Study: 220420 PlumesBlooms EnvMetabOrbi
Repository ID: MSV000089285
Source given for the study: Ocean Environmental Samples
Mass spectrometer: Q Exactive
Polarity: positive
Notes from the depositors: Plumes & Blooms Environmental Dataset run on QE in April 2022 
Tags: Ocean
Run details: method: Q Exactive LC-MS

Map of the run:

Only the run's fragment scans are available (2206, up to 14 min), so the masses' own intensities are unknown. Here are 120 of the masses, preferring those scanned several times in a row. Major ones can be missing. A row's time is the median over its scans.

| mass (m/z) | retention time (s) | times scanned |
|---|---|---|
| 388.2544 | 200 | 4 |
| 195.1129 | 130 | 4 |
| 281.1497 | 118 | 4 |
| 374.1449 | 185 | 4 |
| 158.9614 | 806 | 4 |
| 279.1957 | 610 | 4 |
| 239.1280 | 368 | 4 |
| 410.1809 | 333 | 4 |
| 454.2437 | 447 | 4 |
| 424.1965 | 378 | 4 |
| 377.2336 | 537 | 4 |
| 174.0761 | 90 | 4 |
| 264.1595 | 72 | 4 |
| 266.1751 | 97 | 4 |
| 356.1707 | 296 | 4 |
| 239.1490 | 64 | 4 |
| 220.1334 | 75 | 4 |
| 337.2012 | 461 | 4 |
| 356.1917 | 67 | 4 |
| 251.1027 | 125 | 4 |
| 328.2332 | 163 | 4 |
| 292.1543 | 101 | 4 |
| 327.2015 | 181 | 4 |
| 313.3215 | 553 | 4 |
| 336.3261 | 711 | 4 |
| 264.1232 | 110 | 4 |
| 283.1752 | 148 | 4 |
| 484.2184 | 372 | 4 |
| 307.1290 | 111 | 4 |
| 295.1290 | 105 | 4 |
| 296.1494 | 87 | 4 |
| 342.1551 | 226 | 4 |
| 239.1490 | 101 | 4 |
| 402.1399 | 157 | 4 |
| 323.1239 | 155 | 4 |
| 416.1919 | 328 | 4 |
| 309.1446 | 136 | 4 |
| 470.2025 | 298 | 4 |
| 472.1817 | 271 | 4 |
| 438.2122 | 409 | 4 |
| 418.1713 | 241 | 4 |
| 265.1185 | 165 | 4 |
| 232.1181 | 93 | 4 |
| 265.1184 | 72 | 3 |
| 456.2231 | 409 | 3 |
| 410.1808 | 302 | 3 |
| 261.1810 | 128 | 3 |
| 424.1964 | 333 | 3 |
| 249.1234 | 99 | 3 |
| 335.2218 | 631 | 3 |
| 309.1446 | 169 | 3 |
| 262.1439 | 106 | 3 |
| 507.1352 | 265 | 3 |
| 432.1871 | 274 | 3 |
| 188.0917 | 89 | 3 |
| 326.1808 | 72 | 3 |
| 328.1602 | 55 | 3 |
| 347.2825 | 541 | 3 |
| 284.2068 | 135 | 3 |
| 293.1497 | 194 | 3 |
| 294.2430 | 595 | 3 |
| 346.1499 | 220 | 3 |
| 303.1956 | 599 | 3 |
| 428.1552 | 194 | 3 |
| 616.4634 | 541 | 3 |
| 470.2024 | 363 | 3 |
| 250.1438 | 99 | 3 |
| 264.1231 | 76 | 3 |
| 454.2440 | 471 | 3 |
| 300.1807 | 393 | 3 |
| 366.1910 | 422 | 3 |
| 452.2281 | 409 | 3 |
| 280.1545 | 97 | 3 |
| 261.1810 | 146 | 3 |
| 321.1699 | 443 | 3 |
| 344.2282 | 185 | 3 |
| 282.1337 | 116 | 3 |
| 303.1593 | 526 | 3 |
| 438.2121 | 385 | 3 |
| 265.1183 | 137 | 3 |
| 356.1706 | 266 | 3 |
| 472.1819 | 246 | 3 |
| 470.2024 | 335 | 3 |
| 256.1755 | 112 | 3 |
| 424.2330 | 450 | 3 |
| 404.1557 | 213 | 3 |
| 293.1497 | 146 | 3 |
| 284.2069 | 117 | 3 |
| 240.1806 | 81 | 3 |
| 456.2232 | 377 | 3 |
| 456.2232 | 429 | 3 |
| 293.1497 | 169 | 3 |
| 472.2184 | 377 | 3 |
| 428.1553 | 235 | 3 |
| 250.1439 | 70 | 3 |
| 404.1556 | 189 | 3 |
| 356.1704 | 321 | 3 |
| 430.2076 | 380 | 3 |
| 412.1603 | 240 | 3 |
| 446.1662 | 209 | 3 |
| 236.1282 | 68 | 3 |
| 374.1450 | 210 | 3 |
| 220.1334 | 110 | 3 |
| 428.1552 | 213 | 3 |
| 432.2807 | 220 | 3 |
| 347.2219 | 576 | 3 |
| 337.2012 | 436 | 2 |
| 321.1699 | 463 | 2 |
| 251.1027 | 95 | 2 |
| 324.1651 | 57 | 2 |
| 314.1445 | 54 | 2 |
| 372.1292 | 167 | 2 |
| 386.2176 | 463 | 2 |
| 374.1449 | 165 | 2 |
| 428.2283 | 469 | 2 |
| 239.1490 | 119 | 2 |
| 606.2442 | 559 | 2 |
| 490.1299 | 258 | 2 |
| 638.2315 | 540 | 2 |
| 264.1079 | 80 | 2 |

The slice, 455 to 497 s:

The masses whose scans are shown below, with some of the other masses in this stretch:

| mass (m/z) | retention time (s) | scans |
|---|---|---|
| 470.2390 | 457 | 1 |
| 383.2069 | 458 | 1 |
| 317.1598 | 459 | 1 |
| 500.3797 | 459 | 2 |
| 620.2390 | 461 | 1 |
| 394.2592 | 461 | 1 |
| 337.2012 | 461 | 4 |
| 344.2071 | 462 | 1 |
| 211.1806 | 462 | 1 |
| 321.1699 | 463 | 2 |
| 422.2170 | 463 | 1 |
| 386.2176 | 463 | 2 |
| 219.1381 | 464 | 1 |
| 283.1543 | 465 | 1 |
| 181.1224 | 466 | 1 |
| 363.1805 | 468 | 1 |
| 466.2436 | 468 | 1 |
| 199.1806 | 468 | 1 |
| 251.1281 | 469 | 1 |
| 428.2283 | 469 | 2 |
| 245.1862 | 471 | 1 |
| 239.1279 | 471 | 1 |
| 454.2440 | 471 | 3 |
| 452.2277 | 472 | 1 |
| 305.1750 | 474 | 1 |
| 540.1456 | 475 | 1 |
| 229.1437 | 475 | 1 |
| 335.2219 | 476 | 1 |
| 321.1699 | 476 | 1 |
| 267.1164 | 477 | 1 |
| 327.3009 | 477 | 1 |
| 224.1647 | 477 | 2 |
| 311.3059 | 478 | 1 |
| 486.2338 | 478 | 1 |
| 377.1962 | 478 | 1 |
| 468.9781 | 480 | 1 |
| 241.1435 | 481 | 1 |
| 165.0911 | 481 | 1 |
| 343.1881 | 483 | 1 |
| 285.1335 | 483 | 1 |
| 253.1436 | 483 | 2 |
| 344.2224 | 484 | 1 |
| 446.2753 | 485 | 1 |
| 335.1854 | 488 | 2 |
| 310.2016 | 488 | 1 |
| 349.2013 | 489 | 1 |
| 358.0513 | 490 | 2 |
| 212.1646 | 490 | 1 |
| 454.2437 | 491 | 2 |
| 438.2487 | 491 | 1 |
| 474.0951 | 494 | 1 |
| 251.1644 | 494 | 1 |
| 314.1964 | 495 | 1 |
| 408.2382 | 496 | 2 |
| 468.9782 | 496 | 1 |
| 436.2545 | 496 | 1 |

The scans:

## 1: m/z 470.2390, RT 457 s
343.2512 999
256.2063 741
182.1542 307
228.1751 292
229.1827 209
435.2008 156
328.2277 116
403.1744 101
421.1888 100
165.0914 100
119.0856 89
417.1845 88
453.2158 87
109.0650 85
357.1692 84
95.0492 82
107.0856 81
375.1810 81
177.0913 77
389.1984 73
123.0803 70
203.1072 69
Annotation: Composition C23H36NO9+; not identified further.

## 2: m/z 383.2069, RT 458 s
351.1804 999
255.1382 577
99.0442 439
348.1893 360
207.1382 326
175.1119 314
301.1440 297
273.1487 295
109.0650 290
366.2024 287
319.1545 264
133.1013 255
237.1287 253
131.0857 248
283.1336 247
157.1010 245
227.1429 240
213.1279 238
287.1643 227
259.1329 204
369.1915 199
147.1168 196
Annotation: Likely formula C20H30O7 ([M+H]+, ion C20H31O7+).

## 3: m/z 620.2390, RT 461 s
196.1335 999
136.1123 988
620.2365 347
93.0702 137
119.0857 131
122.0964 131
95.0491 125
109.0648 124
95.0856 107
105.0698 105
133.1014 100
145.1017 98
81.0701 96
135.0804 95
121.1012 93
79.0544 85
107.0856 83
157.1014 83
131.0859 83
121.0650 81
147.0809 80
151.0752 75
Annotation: Fragments with one fitting formula: 136.1123 C9H14N+, 122.0964 C8H12N+, 119.0857 C9H11+, 95.0491 C6H7O+, 93.0702 C7H9+. Ranked ion formulas (unconfirmed): C23H42NO18+, score 0.54; C36H34N3O7+, score 0.08.

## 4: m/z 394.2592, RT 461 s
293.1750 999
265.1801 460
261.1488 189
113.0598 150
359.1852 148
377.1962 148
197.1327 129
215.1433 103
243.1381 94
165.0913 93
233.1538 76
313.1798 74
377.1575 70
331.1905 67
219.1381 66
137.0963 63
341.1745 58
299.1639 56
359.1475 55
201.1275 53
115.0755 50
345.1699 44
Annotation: Likely formula C22H32O5 ([M+NH4]+, ion C22H36NO5+). This scan alone may not settle the call.

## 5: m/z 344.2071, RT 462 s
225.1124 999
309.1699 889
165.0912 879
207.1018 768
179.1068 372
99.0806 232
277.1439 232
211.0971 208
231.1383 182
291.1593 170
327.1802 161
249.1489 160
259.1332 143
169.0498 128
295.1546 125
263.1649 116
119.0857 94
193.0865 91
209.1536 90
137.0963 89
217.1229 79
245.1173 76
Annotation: Likely formula C17H26O6 ([M+NH4]+, ion C17H30NO6+).

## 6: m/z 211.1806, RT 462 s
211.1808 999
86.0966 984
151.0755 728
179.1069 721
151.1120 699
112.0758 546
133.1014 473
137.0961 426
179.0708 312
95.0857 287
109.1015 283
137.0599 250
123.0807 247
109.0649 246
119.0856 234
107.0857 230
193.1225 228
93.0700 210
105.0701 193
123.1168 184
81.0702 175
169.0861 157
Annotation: Likely formula C12H22N2O ([M+H]+, ion C12H23N2O+).
Ranked candidates for C12H22N2O [M+H]+:
  N-cyclohexylpiperidine-1-carboxamide, O=C(NC1CCCCC1)N1CCCCC1: 0.27
  other: 0.73

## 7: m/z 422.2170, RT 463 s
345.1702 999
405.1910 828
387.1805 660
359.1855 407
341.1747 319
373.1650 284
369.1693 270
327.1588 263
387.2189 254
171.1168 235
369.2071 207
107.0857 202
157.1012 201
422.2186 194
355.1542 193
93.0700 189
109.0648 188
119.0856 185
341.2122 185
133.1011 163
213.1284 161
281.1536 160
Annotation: Likely formula C22H28O7 ([M+NH4]+, ion C22H32NO7+).

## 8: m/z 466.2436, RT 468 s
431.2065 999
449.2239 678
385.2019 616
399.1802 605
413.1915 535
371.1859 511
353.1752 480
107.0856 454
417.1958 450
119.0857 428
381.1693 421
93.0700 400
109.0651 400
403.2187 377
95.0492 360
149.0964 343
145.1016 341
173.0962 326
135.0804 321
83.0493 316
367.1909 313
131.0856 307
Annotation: Likely formula C24H32O8 ([M+NH4]+, ion C24H36NO8+).

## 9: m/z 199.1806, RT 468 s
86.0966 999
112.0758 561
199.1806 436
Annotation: Composition C11H23N2O+; not identified further.

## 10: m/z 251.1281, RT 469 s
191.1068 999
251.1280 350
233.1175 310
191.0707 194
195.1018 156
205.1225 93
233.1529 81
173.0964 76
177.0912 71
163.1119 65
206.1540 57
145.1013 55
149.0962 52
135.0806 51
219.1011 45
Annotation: Composition C14H19O4+; not identified further.

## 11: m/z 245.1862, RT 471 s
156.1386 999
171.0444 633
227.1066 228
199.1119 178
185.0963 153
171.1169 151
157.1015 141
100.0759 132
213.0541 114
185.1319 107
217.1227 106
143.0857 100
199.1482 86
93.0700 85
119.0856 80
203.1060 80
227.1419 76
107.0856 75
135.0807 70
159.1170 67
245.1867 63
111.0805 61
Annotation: Ion formula probably C12H25N2O3+. This spectrum alone may not be enough to confirm it. Much of the strong signal is not assigned to this ion.

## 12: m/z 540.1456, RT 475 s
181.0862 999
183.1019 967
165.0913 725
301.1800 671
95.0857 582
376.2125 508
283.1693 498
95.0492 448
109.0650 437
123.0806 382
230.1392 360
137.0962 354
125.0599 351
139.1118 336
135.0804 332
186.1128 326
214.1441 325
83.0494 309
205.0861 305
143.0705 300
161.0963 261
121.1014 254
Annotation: Fragments with one fitting formula: 165.0913 C10H13O2+, 123.0806 C8H11O+, 109.0650 C7H9O+, 95.0857 C7H11+, 95.0492 C6H7O+.

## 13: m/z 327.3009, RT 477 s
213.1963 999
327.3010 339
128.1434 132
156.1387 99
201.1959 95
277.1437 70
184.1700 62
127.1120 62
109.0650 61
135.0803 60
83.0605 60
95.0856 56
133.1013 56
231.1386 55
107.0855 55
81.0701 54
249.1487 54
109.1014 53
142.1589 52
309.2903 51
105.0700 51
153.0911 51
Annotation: Likely formula C19H38N2O2 ([M+H]+, ion C19H39N2O2+). This scan alone may not settle the call.

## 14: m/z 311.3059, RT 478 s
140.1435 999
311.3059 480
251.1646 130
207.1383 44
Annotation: Likely formula C19H38N2O ([M+H]+, ion C19H39N2O+).

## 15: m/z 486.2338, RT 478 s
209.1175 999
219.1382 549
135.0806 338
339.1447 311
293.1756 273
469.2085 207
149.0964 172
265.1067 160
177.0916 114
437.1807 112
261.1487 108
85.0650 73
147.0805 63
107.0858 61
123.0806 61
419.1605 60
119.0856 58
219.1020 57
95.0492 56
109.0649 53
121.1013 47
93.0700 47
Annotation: Losses from the precursor: NH3 to 469.2085. Ion formula probably C23H36NO10+.

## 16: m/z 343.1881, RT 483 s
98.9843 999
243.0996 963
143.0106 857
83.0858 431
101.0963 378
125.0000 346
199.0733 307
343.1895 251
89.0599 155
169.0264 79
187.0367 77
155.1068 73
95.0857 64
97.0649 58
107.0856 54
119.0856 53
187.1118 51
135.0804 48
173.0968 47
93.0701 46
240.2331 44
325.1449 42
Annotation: Tentatively bis(2-butoxyethyl) 2-hydroxyethyl phosphate, CCCCOCCOP(=O)(OCCO)OCCOCCCC (C14H31O7P, [M+H]+).
Ranked candidates for C14H31O7P [M+H]+:
  bis(2-butoxyethyl) 2-hydroxyethyl phosphate, CCCCOCCOP(=O)(OCCO)OCCOCCCC: 0.62
  CCCCOCCOCCOP(=O)(O)OCCOCCCC (in silico): 0.05
  other: 0.33

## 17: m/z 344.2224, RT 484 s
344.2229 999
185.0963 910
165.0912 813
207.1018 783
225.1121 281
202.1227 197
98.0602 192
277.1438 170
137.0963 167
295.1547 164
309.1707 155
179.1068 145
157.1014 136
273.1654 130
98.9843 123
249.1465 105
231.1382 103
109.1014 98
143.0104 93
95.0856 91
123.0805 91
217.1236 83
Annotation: Likely formula C21H29NO3 ([M+H]+, ion C21H30NO3+).

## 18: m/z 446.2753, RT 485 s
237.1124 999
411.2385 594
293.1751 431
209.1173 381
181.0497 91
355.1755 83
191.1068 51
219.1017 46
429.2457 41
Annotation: Losses from the precursor: H2O + NH3 to 411.2385. Likely formula C22H36O8 ([M+NH4]+, ion C22H40NO8+).

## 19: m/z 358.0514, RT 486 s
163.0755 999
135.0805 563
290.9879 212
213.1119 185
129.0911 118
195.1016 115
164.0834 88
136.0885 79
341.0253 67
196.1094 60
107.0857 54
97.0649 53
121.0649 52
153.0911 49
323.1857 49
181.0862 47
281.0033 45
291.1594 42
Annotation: Fragments with one fitting formula: 135.0805 C9H11O+, 129.0911 C7H13O2+, 121.0649 C8H9O+, 107.0857 C8H11+, 97.0649 C6H9O+. Ranked ion formulas (unconfirmed): C14H17NO6PS+, score 0.66; C15H17ClNO5S+, score 0.29. If right, neutral C14H16NO6PS, [M+H]+.

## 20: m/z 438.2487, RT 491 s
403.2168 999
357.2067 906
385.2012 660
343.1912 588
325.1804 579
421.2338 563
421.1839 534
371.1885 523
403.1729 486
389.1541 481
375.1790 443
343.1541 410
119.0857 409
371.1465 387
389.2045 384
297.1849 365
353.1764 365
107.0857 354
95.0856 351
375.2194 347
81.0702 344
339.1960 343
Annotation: Likely formula C23H32O7 ([M+NH4]+, ion C23H36NO7+).

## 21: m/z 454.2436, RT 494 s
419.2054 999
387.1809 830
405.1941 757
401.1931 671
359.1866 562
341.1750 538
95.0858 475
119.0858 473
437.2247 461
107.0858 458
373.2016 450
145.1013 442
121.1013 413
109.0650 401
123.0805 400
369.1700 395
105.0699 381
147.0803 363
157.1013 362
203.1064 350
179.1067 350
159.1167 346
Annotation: Likely formula C23H32O8 ([M+NH4]+, ion C23H36NO8+). Class: Prenol lipids.

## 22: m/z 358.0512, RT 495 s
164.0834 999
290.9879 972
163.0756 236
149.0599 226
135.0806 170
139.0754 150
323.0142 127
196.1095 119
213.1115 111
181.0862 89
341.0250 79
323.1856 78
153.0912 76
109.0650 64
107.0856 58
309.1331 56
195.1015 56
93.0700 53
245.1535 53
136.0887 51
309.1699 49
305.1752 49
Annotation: Losses from the precursor: H2O + NH3 to 323.0142. Fragments with one fitting formula: 153.0912 C9H13O2+, 139.0754 C8H11O2+, 135.0806 C9H11O+, 109.0650 C7H9O+, 107.0856 C8H11+. Ranked ion formulas (unconfirmed): C14H17NO6PS+, score 0.27.

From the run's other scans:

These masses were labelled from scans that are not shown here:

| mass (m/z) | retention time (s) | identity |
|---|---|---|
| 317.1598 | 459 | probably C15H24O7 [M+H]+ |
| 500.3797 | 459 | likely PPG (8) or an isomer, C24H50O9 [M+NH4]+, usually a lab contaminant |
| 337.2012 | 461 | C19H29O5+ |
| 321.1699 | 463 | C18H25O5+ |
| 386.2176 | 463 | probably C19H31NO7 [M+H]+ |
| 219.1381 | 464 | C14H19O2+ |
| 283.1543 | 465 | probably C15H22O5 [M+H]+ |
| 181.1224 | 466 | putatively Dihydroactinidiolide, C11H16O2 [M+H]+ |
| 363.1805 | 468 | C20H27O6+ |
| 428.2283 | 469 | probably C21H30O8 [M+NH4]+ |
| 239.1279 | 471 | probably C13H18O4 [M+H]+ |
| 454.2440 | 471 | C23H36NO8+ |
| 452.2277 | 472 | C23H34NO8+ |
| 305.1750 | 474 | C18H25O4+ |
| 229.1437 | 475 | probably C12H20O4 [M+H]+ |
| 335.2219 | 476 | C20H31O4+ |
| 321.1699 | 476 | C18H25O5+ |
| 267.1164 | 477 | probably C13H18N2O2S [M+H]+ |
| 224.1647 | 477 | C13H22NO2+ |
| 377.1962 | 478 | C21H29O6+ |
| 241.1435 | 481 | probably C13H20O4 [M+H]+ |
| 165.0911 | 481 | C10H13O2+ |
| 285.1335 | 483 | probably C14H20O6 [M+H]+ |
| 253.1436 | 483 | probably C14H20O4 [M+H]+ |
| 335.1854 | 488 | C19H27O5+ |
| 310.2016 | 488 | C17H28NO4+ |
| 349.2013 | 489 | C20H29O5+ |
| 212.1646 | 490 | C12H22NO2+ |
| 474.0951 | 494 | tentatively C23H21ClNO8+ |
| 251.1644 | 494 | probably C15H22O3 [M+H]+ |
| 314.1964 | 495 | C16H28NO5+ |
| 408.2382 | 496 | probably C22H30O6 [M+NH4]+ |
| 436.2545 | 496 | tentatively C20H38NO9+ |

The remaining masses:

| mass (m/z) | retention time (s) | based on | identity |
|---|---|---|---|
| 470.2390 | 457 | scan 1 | C23H36NO9+ |
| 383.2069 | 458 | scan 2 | probably C20H30O7 [M+H]+ |
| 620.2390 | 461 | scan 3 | unassigned |
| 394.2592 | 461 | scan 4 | probably C22H32O5 [M+NH4]+ |
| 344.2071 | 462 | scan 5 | probably C17H26O6 [M+NH4]+ |
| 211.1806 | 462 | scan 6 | probably C12H22N2O [M+H]+ |
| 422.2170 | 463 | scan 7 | probably C22H28O7 [M+NH4]+ |
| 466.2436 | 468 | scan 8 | probably C24H32O8 [M+NH4]+ |
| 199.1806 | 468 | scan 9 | C11H23N2O+ |
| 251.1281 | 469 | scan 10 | C14H19O4+ |
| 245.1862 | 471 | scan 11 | tentatively C12H25N2O3+ (the spectrum may be mixed) |
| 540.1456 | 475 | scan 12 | unassigned |
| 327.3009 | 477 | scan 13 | probably C19H38N2O2 [M+H]+ |
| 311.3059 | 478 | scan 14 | probably C19H38N2O [M+H]+ |
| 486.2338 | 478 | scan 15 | tentatively C23H36NO10+ |
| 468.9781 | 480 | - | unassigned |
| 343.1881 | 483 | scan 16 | tentatively bis(2-butoxyethyl) 2-hydroxyethyl phosphate, C14H31O7P [M+H]+, usually a lab contaminant |
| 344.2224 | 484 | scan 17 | probably C21H29NO3 [M+H]+ |
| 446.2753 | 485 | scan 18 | probably C22H36O8 [M+NH4]+ |
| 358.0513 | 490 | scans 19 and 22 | unassigned |
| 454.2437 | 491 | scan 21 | probably C23H32O8 [M+NH4]+ |
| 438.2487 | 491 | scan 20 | probably C23H32O7 [M+NH4]+ |
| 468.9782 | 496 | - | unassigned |